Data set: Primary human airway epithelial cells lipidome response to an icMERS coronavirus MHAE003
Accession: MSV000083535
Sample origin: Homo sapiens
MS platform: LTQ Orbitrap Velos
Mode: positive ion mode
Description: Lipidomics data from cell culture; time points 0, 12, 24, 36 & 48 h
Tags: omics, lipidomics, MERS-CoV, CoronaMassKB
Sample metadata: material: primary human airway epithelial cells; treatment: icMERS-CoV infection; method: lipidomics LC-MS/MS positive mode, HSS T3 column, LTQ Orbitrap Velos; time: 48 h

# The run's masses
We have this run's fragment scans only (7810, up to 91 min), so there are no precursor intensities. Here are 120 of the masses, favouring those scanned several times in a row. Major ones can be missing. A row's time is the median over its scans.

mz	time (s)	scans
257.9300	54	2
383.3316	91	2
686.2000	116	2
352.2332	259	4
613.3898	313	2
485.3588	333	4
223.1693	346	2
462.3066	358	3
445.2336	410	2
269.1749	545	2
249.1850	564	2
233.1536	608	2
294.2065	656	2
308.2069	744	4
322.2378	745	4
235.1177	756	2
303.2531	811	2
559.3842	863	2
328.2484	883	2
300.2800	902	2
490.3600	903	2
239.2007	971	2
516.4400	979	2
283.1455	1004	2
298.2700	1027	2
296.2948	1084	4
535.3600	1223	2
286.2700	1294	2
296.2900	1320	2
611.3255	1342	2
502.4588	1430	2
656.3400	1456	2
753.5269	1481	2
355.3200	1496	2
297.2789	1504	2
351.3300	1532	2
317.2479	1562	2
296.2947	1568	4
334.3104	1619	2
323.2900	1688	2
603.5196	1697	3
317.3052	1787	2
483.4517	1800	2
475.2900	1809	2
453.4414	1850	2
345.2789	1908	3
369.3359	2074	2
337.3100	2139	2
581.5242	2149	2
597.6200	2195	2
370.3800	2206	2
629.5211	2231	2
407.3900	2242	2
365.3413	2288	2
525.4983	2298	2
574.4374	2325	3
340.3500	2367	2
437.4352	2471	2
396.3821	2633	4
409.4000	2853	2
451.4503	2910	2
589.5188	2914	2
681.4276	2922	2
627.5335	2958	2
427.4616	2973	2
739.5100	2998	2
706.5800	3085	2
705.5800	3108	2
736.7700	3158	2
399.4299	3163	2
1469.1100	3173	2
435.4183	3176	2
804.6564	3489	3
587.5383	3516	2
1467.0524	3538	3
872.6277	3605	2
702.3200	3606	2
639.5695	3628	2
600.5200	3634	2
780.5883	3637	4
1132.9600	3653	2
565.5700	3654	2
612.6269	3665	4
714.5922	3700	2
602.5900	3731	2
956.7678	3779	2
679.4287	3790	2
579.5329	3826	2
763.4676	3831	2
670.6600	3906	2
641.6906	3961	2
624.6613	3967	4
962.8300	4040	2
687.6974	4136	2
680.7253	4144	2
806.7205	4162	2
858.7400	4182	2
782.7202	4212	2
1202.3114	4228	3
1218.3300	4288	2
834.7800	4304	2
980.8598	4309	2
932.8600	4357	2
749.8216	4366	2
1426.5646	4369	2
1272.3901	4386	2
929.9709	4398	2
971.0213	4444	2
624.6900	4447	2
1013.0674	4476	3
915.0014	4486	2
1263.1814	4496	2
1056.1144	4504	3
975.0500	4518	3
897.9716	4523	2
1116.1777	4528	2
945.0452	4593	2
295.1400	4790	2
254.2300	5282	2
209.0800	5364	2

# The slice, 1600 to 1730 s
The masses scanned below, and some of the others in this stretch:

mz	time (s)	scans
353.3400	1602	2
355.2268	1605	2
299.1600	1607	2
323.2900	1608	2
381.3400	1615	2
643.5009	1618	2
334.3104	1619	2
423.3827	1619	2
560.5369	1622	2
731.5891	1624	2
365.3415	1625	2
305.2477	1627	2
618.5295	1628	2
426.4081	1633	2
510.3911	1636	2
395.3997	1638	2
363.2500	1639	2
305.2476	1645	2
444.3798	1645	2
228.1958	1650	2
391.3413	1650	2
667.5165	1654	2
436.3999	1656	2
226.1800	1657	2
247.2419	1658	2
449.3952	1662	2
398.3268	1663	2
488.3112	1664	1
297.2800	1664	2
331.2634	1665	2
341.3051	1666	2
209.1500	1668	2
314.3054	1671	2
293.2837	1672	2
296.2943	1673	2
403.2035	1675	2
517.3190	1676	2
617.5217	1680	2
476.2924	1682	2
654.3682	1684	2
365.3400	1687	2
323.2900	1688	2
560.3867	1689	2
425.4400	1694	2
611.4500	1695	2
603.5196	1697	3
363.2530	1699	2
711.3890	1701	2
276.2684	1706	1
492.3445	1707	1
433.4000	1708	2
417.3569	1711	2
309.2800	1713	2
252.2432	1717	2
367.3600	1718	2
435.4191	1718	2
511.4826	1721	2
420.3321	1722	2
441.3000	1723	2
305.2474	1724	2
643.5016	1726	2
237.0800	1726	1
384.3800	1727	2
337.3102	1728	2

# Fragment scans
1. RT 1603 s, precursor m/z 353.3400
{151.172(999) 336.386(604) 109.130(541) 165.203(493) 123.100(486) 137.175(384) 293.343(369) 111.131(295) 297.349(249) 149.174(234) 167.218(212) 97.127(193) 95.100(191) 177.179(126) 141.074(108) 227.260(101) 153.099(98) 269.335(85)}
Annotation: Ion formula C23H45O2+; adduct and structure open. This scan alone may not settle the call. Much of the strong signal is not assigned to this ion.

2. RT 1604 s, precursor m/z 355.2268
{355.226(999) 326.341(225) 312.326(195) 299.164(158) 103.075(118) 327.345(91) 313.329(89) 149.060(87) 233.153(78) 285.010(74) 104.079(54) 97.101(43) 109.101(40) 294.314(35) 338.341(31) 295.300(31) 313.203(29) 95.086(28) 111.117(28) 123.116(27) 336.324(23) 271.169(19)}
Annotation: Ion C23H31O3+, likely [M+H]+ of C23H30O3; structure open.

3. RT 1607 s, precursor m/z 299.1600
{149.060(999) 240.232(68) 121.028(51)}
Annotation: Candidate ion formulas, none certain: C14H23N2O5+, score 0.26.

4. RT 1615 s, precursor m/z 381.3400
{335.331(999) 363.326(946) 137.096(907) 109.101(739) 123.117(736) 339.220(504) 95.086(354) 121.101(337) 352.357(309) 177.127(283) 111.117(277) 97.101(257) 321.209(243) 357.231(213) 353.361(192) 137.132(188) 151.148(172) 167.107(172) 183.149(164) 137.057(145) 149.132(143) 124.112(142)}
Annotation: Fragments with one fitting formula: 151.148 C11H19+, 149.132 C11H17+, 137.132 C10H17+, 124.112 C8H14N+, 123.117 C9H15+, 121.101 C9H13+, 111.117 C8H15+, 109.101 C8H13+, 97.101 C7H13+, 95.086 C7H11+.

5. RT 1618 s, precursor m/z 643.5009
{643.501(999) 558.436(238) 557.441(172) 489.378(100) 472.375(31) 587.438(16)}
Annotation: Likely inorganic or metal-containing ion. This scan alone may not settle the call. (p = 0.78)

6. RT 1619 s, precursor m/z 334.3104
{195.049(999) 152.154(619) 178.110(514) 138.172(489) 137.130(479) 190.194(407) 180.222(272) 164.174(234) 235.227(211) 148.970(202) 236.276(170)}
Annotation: Ion formula C22H40NO+; adduct and structure open. This scan alone may not settle the call. Much of the strong signal is not assigned to this ion.

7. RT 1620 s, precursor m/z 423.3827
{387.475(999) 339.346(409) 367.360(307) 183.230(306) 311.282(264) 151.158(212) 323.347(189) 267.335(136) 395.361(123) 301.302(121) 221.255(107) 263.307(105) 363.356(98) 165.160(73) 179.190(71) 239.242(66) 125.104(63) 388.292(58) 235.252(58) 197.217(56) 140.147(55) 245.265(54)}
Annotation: Ion formula C27H51O3+; adduct and structure open. This scan alone may not settle the call. Much of the strong signal is not assigned to this ion.

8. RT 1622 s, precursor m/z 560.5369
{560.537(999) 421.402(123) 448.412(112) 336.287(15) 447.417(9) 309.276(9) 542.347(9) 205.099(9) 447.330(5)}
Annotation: Candidate ion formulas, none certain: C37H70NO2+, score 0.71. If C37H70NO2+: peaks explained: 448.412 C29H54NO2+, 447.417 C30H55O2+, 421.402 C28H53O2+.

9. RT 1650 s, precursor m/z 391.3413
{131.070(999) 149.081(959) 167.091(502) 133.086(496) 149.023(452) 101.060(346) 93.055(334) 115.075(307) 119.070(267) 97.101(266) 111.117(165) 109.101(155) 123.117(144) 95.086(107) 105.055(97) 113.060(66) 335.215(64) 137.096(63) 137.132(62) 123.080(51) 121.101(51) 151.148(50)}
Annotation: Ion C22H47O5+, likely [M+H]+ of C22H46O5; structure open. (p = 0.98).
Possible structures for C22H46O5 [M+H]+ (probability): CC(C)CCCC(C)CCCC(C)CCCOCC(O)COCC(O)CO, p=26%; 3-(3-hexadecoxy-2-hydroxypropoxy)propane-1,2-diol, CCCCCCCCCCCCCCCCOCC(O)COCC(O)CO, p=14%; not listed, p=60%
Assigned peaks: m/z 167.091 C6H15O5+; m/z 151.148 C11H19+; m/z 149.081 C6H13O4+; m/z 137.132 C10H17+; m/z 137.096 C9H13O+; m/z 131.070 C6H11O3+; m/z 123.117 C9H15+; m/z 123.080 C8H11O+; m/z 121.101 C9H13+; m/z 119.070 C5H11O3+; m/z 115.075 C6H11O2+; m/z 113.060 C6H9O2+; m/z 111.117 C8H15+; m/z 109.101 C8H13+; m/z 105.055 C4H9O3+; m/z 101.060 C5H9O2+; m/z 97.101 C7H13+; m/z 95.086 C7H11+; m/z 93.055 C3H9O3+

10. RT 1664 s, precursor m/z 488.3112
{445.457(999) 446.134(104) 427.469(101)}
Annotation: Best ion formula, uncertain: C23H48NNaO6P+. Another ion of the same compound would help confirm this. Much of the strong signal is not assigned to this ion.

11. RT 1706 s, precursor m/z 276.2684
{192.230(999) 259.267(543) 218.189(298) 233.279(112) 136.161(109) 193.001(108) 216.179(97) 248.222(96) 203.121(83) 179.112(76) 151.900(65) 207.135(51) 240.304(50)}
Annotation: Best ion formula, uncertain: C19H34N+. This scan alone may not settle the call. Much of the strong signal is not assigned to this ion.

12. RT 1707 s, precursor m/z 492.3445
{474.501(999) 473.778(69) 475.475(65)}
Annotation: Ion formula C25H51NO6P+; adduct and structure open. This scan alone may not settle the call. Much of the strong signal is not assigned to this ion.

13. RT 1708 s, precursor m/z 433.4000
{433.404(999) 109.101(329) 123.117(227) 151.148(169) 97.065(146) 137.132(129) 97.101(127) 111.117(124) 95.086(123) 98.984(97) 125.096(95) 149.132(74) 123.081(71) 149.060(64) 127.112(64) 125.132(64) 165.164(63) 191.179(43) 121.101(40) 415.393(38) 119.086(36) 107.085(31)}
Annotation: Candidate ion formulas, none certain: C29H53O2+, score 0.71; C24H53N2O4+, score 0.09. If C29H53O2+: assigned ions: 415.393 C29H51O+, 191.179 C14H23+, 165.164 C12H21+, 151.148 C11H19+, 149.132 C11H17+, 137.132 C10H17+, 127.112 C8H15O+, 125.132 C9H17+, 125.096 C8H13O+, 123.117 C9H15+, 123.081 C8H11O+, 121.101 C9H13+, 119.086 C9H11+, 111.117 C8H15+, 109.101 C8H13+, 107.085 C8H11+, 97.101 C7H13+, 97.065 C6H9O+, 95.086 C7H11+.

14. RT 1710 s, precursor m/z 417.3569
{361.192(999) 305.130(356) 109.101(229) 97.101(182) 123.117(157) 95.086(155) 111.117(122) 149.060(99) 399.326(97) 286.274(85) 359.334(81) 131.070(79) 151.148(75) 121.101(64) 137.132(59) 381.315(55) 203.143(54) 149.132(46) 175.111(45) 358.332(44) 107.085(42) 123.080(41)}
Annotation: Best ion formula, uncertain: C24H49O5+.

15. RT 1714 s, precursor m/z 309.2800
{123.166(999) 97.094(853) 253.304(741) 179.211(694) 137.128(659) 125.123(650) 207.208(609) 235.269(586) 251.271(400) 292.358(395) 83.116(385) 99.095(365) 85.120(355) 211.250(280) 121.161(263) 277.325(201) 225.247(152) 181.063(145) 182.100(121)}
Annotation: Ion formula C20H37O2+; adduct and structure open. This scan alone may not settle the call. Much of the strong signal is not assigned to this ion.

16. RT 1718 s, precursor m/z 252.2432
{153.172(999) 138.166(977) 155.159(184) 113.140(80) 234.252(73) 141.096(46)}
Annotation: Ion formula C15H30N3+; adduct and structure open. This scan alone may not settle the call. Much of the strong signal is not assigned to this ion.

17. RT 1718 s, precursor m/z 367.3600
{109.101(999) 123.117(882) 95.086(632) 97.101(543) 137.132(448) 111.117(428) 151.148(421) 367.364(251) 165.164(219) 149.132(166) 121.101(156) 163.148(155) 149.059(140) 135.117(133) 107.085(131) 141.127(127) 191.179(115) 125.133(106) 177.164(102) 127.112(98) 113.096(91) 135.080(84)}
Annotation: Fragments with one fitting formula: 165.164 C12H21+, 163.148 C12H19+, 151.148 C11H19+, 149.132 C11H17+, 137.132 C10H17+, 135.117 C10H15+, 125.133 C9H17+, 123.117 C9H15+, 121.101 C9H13+, 111.117 C8H15+, 109.101 C8H13+, 107.085 C8H11+, 97.101 C7H13+, 95.086 C7H11+.

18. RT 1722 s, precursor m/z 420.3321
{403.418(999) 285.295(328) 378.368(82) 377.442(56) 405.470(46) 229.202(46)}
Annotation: Best ion formula, uncertain: C22H46NO6+. This scan alone may not settle the call.

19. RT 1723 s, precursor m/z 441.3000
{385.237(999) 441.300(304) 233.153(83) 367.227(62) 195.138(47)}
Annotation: Candidate ion formulas, none certain: C28H41O4+, score 0.87. If right, neutral C28H40O4, [M+H]+. If C28H41O4+: peaks explained: 385.237 C24H33O4+, 367.227 C24H31O3+, 233.153 C15H21O2+, 195.138 C12H19O2+. Precursor loses C4H8 to 385.237.

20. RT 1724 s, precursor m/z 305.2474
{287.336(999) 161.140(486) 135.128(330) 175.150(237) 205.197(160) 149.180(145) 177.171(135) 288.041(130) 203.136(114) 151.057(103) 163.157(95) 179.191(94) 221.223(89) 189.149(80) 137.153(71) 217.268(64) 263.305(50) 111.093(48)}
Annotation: Ion formula C20H33O2+; adduct and structure open. This scan alone may not settle the call. Much of the strong signal is not assigned to this ion.

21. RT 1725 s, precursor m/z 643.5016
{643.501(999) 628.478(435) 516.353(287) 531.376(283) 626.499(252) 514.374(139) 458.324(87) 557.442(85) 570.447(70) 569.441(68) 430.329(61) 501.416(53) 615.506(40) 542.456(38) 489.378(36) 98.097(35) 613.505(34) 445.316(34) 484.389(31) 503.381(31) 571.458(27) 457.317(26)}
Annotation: Likely inorganic or metal-containing ion. This scan alone may not settle the call. (p = 0.56)

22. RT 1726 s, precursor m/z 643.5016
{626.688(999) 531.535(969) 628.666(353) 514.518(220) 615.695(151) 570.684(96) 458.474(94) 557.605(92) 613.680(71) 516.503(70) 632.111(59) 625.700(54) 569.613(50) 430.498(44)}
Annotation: Likely inorganic or metal-containing ion. This scan alone may not settle the call. (p = 0.61)

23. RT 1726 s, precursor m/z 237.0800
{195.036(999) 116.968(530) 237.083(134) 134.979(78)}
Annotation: Likely inorganic or metal-containing ion. (p = 0.93)

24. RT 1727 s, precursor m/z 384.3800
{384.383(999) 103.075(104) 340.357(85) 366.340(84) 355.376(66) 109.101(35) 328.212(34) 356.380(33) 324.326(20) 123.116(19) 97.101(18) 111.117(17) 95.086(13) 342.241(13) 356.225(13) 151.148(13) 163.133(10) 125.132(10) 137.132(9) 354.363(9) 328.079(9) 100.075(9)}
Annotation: Best ion formula, uncertain: C24H50NO2+. This scan alone may not settle the call. (p = 0.51).
Assigned peaks: m/z 384.383 precursor; m/z 340.357 C22H46NO+ (loss of C2H4O); m/z 324.326 C21H42NO+ (loss of C3H8O); m/z 151.148 C11H19+; m/z 137.132 C10H17+; m/z 125.132 C9H17+; m/z 123.116 C9H15+; m/z 111.117 C8H15+; m/z 109.101 C8H13+; m/z 103.075 C5H11O2+; m/z 97.101 C7H13+; m/z 95.086 C7H11+

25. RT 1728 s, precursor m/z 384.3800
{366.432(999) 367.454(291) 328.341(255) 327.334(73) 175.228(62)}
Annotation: Best ion formula, uncertain: C24H50NO2+. This scan alone may not settle the call. Much of the strong signal is not assigned to this ion.

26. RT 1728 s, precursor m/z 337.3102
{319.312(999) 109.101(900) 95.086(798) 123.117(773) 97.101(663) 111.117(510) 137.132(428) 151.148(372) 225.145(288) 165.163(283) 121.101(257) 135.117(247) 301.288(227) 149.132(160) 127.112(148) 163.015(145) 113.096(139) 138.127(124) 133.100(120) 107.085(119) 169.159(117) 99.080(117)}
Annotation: Ion formula C22H41O2+; adduct and structure open. (p = 0.94). Likely class: Fatty Acyls.
Assigned peaks: m/z 301.288 C22H37+ (loss of 2 H2O); m/z 169.159 C11H21O+ (loss of C11H20O); m/z 165.163 C12H21+ (loss of C10H20O2); m/z 151.148 C11H19+ (loss of C11H22O2); m/z 149.132 C11H17+ (loss of C11H24O2); m/z 137.132 C10H17+; m/z 135.117 C10H15+; m/z 133.100 C10H13+; m/z 127.112 C8H15O+; m/z 123.117 C9H15+; m/z 121.101 C9H13+; m/z 113.096 C7H13O+; m/z 111.117 C8H15+; m/z 109.101 C8H13+; m/z 107.085 C8H11+; m/z 99.080 C6H11O+; m/z 97.101 C7H13+; m/z 95.086 C7H11+

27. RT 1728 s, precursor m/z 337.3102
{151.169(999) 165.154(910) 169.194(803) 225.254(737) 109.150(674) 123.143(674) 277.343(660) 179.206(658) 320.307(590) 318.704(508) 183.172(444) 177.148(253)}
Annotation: Ion formula C22H41O2+; adduct and structure open. This scan alone may not settle the call. Much of the strong signal is not assigned to this ion.

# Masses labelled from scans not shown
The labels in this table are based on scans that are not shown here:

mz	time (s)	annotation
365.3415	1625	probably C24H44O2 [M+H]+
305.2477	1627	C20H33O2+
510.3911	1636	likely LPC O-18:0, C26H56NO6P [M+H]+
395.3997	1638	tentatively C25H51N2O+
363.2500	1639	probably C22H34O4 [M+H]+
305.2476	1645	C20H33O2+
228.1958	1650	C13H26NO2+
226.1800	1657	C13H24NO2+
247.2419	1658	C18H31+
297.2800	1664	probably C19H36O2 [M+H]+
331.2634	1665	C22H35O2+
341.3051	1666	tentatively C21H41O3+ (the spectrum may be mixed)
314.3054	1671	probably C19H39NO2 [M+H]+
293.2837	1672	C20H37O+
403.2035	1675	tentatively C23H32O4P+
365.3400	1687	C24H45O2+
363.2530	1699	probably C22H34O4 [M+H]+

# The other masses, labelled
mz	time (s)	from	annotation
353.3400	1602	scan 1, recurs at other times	probably C23H45O2+ (the spectrum may be mixed) (perhaps background, or a peak's tail)
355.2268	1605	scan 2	probably C23H30O3 [M+H]+
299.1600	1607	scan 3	unassigned
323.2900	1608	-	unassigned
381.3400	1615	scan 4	unassigned
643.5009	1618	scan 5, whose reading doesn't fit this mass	unassigned
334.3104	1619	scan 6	probably C22H40NO+ (the spectrum may be mixed)
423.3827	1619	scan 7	probably C27H51O3+ (the spectrum may be mixed)
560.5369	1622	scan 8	unassigned
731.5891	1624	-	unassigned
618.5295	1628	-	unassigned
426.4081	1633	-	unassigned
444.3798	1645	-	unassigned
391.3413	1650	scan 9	probably C22H46O5 [M+H]+
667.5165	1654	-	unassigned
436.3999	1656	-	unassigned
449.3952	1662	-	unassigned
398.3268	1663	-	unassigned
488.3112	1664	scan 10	tentatively C23H48NNaO6P+ (the spectrum may be mixed)
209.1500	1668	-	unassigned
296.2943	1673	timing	probably [M+H-H2O]+ of the molecule that gives 314.3054 (C19H39NO2)
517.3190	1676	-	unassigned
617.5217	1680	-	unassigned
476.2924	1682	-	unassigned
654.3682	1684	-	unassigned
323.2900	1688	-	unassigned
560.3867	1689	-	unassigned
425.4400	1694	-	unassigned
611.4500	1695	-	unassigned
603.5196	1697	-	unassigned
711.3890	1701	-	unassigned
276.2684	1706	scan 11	tentatively C19H34N+ (the spectrum may be mixed)
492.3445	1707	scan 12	probably C25H51NO6P+ (the spectrum may be mixed)
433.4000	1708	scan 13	unassigned
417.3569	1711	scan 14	tentatively C24H49O5+
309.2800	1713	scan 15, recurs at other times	probably C20H37O2+ (the spectrum may be mixed) (perhaps background, or a peak's tail)
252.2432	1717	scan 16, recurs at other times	probably C15H30N3+ (the spectrum may be mixed) (perhaps background, or a peak's tail)
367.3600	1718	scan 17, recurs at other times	unassigned (perhaps background, or a peak's tail)
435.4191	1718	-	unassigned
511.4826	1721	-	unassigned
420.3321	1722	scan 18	tentatively C22H46NO6+
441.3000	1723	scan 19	unassigned
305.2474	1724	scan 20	probably C20H33O2+ (the spectrum may be mixed)
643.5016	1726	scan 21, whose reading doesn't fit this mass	unassigned
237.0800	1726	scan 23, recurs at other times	probably an inorganic or metal-containing ion (perhaps background, or a peak's tail)
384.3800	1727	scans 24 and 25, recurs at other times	tentatively C24H50NO2+ (perhaps background, or a peak's tail)
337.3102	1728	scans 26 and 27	C22H41O2+

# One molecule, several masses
- At 1671 s, 2 masses probably come from one molecule, C19H39NO2: 314.3054 [M+H]+ and 296.2943 [M+H-H2O]+.